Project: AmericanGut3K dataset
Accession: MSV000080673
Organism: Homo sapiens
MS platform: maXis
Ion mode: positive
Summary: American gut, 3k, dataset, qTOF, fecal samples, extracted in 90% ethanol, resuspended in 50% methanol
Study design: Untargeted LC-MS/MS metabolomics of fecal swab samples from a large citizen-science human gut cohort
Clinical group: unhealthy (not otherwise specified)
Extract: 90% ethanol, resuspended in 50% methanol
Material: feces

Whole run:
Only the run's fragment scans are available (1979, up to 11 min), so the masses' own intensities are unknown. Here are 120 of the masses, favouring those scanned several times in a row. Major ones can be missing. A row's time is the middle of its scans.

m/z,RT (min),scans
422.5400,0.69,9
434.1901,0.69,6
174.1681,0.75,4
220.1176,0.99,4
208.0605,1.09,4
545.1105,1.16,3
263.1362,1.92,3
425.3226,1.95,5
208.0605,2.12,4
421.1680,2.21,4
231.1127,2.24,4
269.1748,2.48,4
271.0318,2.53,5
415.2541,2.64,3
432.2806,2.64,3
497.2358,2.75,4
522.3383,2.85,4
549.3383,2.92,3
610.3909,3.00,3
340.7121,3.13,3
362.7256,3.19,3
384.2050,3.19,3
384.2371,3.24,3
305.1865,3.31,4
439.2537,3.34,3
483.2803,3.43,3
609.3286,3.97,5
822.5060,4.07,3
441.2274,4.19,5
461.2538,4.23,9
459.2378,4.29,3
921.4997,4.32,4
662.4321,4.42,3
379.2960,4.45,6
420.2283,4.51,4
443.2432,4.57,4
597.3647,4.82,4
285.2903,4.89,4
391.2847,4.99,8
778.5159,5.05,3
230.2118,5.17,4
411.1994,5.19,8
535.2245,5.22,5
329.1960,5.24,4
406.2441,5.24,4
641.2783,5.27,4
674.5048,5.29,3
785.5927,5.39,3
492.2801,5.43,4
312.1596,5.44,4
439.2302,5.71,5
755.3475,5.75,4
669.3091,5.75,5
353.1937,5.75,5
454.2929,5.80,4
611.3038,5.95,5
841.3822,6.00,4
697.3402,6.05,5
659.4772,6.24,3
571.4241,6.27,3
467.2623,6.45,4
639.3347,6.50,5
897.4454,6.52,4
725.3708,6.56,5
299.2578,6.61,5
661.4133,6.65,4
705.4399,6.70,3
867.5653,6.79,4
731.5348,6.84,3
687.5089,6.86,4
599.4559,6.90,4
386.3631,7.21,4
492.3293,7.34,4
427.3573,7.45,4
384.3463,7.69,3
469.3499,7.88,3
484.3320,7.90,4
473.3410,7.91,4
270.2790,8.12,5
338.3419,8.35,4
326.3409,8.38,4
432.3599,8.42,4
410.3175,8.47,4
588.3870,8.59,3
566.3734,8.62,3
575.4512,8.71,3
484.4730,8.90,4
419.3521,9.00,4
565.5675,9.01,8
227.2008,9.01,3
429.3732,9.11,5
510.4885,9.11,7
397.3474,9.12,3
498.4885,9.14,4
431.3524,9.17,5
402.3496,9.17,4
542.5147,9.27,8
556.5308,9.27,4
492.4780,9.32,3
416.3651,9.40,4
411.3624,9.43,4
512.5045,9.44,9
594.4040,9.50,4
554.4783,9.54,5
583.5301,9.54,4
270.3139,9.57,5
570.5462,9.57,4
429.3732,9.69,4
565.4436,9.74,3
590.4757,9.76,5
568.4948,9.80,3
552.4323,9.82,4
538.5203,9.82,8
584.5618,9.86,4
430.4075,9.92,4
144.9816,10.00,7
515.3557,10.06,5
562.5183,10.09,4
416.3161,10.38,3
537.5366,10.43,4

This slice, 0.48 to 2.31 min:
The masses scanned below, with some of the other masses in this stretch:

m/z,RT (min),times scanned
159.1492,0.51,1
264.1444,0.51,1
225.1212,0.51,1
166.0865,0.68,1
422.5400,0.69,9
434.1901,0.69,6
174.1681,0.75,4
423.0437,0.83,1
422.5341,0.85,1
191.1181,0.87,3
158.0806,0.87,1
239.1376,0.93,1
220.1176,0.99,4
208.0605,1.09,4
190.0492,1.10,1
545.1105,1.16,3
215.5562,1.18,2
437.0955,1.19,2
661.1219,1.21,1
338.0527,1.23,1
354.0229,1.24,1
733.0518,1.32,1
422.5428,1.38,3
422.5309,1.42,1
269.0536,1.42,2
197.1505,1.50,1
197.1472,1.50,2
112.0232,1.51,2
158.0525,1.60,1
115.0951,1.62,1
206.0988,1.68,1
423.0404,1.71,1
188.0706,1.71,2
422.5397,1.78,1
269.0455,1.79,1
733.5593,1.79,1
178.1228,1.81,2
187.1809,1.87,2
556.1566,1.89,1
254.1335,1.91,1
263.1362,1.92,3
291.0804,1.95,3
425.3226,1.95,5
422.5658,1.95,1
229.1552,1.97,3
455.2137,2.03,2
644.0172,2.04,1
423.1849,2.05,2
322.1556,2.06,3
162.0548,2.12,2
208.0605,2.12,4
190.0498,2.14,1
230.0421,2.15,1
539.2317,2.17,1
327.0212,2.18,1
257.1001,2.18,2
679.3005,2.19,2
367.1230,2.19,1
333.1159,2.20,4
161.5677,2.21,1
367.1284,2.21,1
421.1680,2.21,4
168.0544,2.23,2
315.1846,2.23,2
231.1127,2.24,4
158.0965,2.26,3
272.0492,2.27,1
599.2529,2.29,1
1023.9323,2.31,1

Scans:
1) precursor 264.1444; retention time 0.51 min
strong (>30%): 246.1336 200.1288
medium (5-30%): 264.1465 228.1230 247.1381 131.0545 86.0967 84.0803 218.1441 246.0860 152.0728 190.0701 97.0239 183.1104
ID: Likely formula C11H21NO6 ([M+H]+, ion C11H22NO6+). (p = 0.94).
Possible structures for C11H21NO6 [M+H]+ (probability):
- CC(C)CC(NCC(=O)C(O)C(O)CO)C(=O)O: 0.19
- CC(C)CC(NCC1(O)OCC(O)C1O)C(=O)O (in silico): 0.11
- CCC(C)C(NCC(=O)C(O)C(O)CO)C(=O)O: 0.04
- something else: 0.66
Fragment ions:
- 84.0803: C5H10N+
- 86.0967: C5H12N+
- 190.0701: C7H12NO5+ (C4H10O lost)
- 200.1288: C10H18NO3+ (CH2O2 + H2O lost)
- 228.1230: C11H18NO4+ (2 H2O lost)
- 246.1336: C11H20NO5+ (H2O lost)
- 264.1465: precursor

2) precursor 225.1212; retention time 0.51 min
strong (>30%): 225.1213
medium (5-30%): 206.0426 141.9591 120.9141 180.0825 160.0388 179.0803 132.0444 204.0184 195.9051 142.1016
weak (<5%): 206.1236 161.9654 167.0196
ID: Ion formula probably C9H18N2NaO3+. Another ion of the same compound would help confirm this.

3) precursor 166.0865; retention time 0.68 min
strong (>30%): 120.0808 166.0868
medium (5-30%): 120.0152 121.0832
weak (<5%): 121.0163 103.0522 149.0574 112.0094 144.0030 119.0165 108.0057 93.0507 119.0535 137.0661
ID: The ion is C9H12NO2+. (p = 0.99).
Possible structures (probability):
- Cinnamic acid, O=C(O)C=Cc1ccccc1 as [M+NH4]+: 0.29
- Phenylalanine, NC(Cc1ccccc1)C(=O)O as [M+H]+: 0.12
- something else: 0.59
Fragment ions:
- 120.0808: C8H10N+ (CH2O2 lost)
- 166.0868: precursor

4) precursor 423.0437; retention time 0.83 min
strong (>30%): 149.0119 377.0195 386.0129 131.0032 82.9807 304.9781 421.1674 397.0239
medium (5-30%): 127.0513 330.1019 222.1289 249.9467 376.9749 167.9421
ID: No annotation.

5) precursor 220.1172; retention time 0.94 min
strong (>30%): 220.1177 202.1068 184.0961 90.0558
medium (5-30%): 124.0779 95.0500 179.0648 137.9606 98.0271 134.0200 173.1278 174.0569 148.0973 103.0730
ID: Likely pantothenic acid, CC(C)(CO)C(O)C(=O)NCCC(=O)O (C9H17NO5, [M+H]+). This scan alone may not settle the call. (p = 0.79).
Possible structures for C9H17NO5 [M+H]+ (probability):
- pantothenic acid, CC(C)(CO)C(O)C(=O)NCCC(=O)O: 0.79
- something else: 0.21
Fragment ions:
- 90.0558: C3H8NO2+
- 95.0500: C6H7O+
- 148.0973: C6H14NO3+ from *NC(=O)C(O)C(C)(C)CO
- 184.0961: C9H14NO3+ (2 H2O lost)
- 202.1068: C9H16NO4+ (H2O lost)
- 220.1177: precursor

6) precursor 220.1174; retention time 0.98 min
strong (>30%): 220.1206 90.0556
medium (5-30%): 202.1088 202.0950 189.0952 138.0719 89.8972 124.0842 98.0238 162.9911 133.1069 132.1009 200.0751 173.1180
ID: Unassigned.

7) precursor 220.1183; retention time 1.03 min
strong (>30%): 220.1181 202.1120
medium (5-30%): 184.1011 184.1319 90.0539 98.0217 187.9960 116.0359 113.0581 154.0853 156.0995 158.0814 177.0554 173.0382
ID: Likely formula C9H17NO5 ([M+H]+, ion C9H18NO5+).

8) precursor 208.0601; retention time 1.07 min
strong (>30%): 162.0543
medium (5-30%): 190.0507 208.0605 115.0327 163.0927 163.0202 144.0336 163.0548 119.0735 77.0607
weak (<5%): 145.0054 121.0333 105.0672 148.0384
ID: Likely formula C10H9NO4 ([M+H]+, ion C10H10NO4+). This scan alone may not settle the call. (p = 0.91).
Possible structures for C10H9NO4 [M+H]+ (probability):
- 2-(6-hydroxy-2-oxo-1,3-dihydroindol-3-yl)acetic acid, O=C(O)CC1C(=O)Nc2cc(O)ccc21: 0.07
- 2-(7-hydroxy-2-oxo-1,3-dihydroindol-3-yl)acetic acid, O=C(O)CC1C(=O)Nc2c(O)cccc21: 0.06
- 2-(5-hydroxy-2-oxo-1,3-dihydroindol-3-yl)acetic acid, O=C(O)CC1C(=O)Nc2ccc(O)cc21 (in silico): 0.04
- something else: 0.83
Fragment ions:
- 148.0384: C8H6NO2+ (C2H4O2 lost)
- 162.0543: C9H8NO2+ (CH2O2 lost)
- 190.0507: C10H8NO3+ (H2O lost)
- 208.0605: precursor

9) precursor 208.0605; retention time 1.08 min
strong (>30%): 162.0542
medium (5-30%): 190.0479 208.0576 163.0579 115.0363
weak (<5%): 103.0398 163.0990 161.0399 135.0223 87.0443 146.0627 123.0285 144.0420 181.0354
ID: Likely formula C10H9NO4 ([M+H]+, ion C10H10NO4+). This scan alone may not settle the call. (p = 0.92).
Possible structures for C10H9NO4 [M+H]+ (probability):
- 2-(6-hydroxy-2-oxo-1,3-dihydroindol-3-yl)acetic acid, O=C(O)CC1C(=O)Nc2cc(O)ccc21: 0.11
- 2-(7-hydroxy-2-oxo-1,3-dihydroindol-3-yl)acetic acid, O=C(O)CC1C(=O)Nc2c(O)cccc21: 0.05
- 2-(5-hydroxy-2-oxo-1,3-dihydroindol-3-yl)acetic acid, O=C(O)CC1C(=O)Nc2ccc(O)cc21 (in silico): 0.05
- something else: 0.79
Fragment ions:
- 103.0398: C4H7O3+
- 162.0542: C9H8NO2+ (CH2O2 lost)

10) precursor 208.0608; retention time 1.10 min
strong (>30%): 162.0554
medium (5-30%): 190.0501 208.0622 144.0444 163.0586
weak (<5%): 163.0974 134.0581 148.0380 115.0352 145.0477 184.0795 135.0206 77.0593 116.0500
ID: Likely formula C10H9NO4 ([M+H]+, ion C10H10NO4+). (p = 0.97).
Possible structures for C10H9NO4 [M+H]+ (probability):
- 2-(6-hydroxy-2-oxo-1,3-dihydroindol-3-yl)acetic acid, O=C(O)CC1C(=O)Nc2cc(O)ccc21: 0.08
- 2-(7-hydroxy-2-oxo-1,3-dihydroindol-3-yl)acetic acid, O=C(O)CC1C(=O)Nc2c(O)cccc21: 0.07
- 2-(5-hydroxy-2-oxo-1,3-dihydroindol-3-yl)acetic acid, O=C(O)CC1C(=O)Nc2ccc(O)cc21 (in silico): 0.05
- something else: 0.80
Fragment ions:
- 144.0444: C9H6NO+ (CH2O2 + H2O lost)
- 162.0554: C9H8NO2+ (CH2O2 lost)
- 190.0501: C10H8NO3+ (H2O lost)
- 208.0622: precursor

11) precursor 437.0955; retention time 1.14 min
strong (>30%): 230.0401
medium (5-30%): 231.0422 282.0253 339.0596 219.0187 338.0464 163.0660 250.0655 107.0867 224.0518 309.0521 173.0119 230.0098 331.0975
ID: Likely formula C10H9NO4 ([2M+Na]+, ion C20H18N2NaO8+). Another ion of the same compound would help confirm this. (p = 0.89).
Fragment ions:
- 282.0253: C11H8NO8+
- 339.0596: C15H12N2NaO6+ (C5H6O2 lost)

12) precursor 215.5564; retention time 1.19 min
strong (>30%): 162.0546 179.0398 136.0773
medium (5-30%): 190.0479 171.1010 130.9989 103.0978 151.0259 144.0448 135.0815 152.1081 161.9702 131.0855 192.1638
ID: Not annotated.

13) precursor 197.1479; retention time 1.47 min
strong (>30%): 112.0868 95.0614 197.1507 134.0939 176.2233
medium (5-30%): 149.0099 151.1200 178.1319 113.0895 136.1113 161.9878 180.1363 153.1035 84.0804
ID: Unknown.

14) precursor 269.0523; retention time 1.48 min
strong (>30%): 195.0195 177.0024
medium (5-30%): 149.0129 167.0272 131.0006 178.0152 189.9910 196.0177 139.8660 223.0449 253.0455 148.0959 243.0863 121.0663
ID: Not annotated.

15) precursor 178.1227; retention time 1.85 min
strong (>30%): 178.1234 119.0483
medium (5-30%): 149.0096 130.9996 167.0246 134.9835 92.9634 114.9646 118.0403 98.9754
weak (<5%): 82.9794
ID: Ion formula probably C11H16NO+.

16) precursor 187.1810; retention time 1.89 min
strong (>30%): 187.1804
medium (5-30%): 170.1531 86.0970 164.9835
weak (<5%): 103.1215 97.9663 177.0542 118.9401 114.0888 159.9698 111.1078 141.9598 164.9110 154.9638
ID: The ion is C10H23N2O+. This scan alone may not settle the call.

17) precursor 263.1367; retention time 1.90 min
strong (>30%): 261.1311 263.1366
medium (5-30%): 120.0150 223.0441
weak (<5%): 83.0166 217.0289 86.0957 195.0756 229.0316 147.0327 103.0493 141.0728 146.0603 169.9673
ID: Ion formula probably C12H20N2NaO3+. Another ion of the same compound would help confirm this.

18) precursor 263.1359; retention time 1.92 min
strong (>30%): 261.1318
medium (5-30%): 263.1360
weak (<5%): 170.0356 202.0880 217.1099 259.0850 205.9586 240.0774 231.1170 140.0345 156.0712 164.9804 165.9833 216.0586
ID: Ion formula probably C12H20N2NaO3+. Another ion of the same compound would help confirm this.

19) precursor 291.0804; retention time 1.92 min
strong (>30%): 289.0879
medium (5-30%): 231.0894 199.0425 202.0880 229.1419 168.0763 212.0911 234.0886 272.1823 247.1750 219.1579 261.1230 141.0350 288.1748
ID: Small ions: 168.0763 C7H10N3O2+.

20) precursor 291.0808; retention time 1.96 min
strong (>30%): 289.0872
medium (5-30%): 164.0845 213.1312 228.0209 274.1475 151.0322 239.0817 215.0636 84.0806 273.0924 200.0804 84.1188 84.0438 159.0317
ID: Small ions: 84.0806 C5H10N+, 84.0438 C4H6NO+.

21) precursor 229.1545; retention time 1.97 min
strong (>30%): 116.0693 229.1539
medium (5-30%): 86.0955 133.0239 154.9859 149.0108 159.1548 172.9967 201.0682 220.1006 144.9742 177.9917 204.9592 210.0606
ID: Likely formula C11H20N2O3 ([M+H]+, ion C11H21N2O3+).

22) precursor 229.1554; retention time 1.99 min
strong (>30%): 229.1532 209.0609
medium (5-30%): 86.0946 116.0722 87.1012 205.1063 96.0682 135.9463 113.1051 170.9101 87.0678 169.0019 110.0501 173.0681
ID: Ion formula probably C11H21N2O3+. This scan alone may not settle the call.

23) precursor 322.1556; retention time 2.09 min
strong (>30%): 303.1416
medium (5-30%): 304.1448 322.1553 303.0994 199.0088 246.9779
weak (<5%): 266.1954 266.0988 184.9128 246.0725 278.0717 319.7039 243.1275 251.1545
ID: Ion formula probably C19H20N3O2+. This scan alone may not settle the call.

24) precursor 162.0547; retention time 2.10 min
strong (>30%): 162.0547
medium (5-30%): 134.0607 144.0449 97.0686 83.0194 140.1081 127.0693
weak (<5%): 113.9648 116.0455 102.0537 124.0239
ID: The ion is C9H8NO2+. Possibly formed in the source.

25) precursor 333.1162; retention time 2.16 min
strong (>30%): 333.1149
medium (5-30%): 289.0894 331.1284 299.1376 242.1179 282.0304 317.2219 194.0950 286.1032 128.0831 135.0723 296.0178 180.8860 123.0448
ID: Unknown.

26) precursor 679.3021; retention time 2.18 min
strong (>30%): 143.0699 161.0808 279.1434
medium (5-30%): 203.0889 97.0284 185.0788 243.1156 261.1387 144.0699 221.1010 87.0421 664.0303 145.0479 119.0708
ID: Likely formula C27H50O19 ([M+H]+, ion C27H51O19+). This scan alone may not settle the call. (p = 0.79).
Fragment ions:
- 97.0284: C5H5O2+
- 119.0708: C5H11O3+
- 143.0699: C7H11O3+
- 161.0808: C7H13O4+
- 221.1010: C9H17O6+
- 279.1434: C12H23O7+

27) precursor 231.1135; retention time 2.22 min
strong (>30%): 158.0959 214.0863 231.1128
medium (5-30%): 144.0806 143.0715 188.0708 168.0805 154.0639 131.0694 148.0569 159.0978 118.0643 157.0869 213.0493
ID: Likely Tetrahydroharman-3-carboxylic acid, CC1NC(C(=O)O)Cc2c1[nH]c1ccccc21 (C13H14N2O2, [M+H]+). (p = 0.78). Likely class: Harmala alkaloids.
Possible structures for C13H14N2O2 [M+H]+ (probability):
- Tetrahydroharman-3-carboxylic acid, CC1NC(C(=O)O)Cc2c1[nH]c1ccccc21: 0.78
- something else: 0.22
Fragment ions:
- 118.0643: C8H8N+
- 144.0806: C10H10N+ (C3H5NO2 lost)
- 158.0959: C11H12N+ (C2H3NO2 lost)
- 168.0805: C12H10N+ (CH5NO2 lost)
- 188.0708: C11H10NO2+ (C2H5N lost)
- 214.0863: C13H12NO2+ (NH3 lost)
- 231.1128: precursor

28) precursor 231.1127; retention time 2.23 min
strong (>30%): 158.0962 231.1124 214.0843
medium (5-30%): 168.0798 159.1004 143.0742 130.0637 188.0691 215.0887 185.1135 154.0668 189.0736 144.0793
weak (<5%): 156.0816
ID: Likely Tetrahydroharman-3-carboxylic acid, CC1NC(C(=O)O)Cc2c1[nH]c1ccccc21 (C13H14N2O2, [M+H]+). (p = 0.77). Likely class: Harmala alkaloids. This scan alone may not settle the call.
Possible structures for C13H14N2O2 [M+H]+ (probability):
- Tetrahydroharman-3-carboxylic acid, CC1NC(C(=O)O)Cc2c1[nH]c1ccccc21: 0.77
- something else: 0.23
Fragment ions:
- 156.0816: C11H10N+ (C2H5NO2 lost)
- 158.0962: C11H12N+ (C2H3NO2 lost)
- 168.0798: C12H10N+ (CH5NO2 lost)
- 231.1124: precursor

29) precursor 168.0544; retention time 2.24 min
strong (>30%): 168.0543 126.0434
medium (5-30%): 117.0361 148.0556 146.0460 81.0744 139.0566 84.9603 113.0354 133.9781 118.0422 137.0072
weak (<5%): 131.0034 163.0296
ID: Mass differences fit C2H2O to 126.0434.

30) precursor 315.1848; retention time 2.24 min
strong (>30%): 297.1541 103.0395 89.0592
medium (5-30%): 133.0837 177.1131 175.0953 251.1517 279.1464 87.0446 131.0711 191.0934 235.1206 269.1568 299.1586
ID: Probably not a sample metabolite as such: magnesium adduct ion, MgC15H31O3S+. (p = 0.50)

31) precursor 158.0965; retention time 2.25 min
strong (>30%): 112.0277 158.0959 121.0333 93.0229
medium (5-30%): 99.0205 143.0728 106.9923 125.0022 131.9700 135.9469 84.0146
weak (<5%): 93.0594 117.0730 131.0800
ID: Ion formula probably C11H12N+. This scan alone may not settle the call. Much of the strong signal is not assigned to this ion.

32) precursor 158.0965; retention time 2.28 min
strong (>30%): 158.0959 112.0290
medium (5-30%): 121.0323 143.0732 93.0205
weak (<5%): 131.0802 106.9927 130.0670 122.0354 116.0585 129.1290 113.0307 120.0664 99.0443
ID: Ion formula probably C11H12N+. Possibly formed in the source. Much of the strong signal is not assigned to this ion.

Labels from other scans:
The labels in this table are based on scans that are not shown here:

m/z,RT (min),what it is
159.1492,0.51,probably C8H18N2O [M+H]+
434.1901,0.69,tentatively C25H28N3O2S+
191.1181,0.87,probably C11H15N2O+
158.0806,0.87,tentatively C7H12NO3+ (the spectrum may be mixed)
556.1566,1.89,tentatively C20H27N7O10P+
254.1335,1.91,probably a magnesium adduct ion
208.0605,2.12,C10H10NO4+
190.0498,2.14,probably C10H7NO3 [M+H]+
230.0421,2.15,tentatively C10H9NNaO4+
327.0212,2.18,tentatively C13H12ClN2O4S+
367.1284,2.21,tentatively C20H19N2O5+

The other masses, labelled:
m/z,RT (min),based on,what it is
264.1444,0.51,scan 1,probably C11H21NO6 [M+H]+
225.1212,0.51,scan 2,tentatively C9H18N2NaO3+
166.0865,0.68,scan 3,C9H12NO2+
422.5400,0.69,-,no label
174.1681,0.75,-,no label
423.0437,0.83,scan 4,no label
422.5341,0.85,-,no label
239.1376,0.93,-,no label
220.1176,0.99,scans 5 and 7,"likely pantothenic acid, C9H17NO5 [M+H]+"
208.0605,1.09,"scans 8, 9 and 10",probably C10H9NO4 [M+H]+
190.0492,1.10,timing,probably [M+H-H2O]+ of the molecule that gives 437.0955 (C10H9NO4)
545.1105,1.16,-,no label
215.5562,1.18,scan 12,no label
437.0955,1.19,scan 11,probably C10H9NO4 [2M+Na]+
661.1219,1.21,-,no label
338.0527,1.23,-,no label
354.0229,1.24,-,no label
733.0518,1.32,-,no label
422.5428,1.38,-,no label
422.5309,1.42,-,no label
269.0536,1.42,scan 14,no label
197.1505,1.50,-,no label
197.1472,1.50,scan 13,no label
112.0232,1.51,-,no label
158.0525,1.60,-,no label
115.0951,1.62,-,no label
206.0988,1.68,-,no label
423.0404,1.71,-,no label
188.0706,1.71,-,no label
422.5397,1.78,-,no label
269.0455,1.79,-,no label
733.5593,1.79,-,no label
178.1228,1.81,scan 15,tentatively C11H16NO+
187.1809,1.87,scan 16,probably C10H23N2O+
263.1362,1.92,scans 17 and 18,tentatively C12H20N2NaO3+
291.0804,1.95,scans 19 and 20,no label
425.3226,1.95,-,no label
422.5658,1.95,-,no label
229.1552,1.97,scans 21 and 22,probably C11H20N2O3 [M+H]+
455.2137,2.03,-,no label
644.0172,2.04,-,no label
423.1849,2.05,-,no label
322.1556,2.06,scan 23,tentatively C19H20N3O2+
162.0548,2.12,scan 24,probably C9H8NO2+
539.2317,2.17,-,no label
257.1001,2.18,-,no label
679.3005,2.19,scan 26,probably C27H50O19 [M+H]+
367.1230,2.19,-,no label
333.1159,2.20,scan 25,no label
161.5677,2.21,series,"likely a PEG-type polymer or detergent, in a series with steps of C2H4O"
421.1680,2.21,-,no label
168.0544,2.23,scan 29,no label
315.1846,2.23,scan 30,"probably a magnesium adduct ion, in a PEG-type series, so probably a contaminant"
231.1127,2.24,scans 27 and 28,"likely Tetrahydroharman-3-carboxylic acid, C13H14N2O2 [M+H]+"
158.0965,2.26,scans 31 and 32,tentatively C11H12N+ (the spectrum may be mixed)
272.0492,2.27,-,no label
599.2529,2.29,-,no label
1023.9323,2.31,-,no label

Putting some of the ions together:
- At 1.19 min, 2 masses probably come from one molecule, C10H9NO4: 437.0955 [2M+Na]+ and 190.0492 [M+H-H2O]+.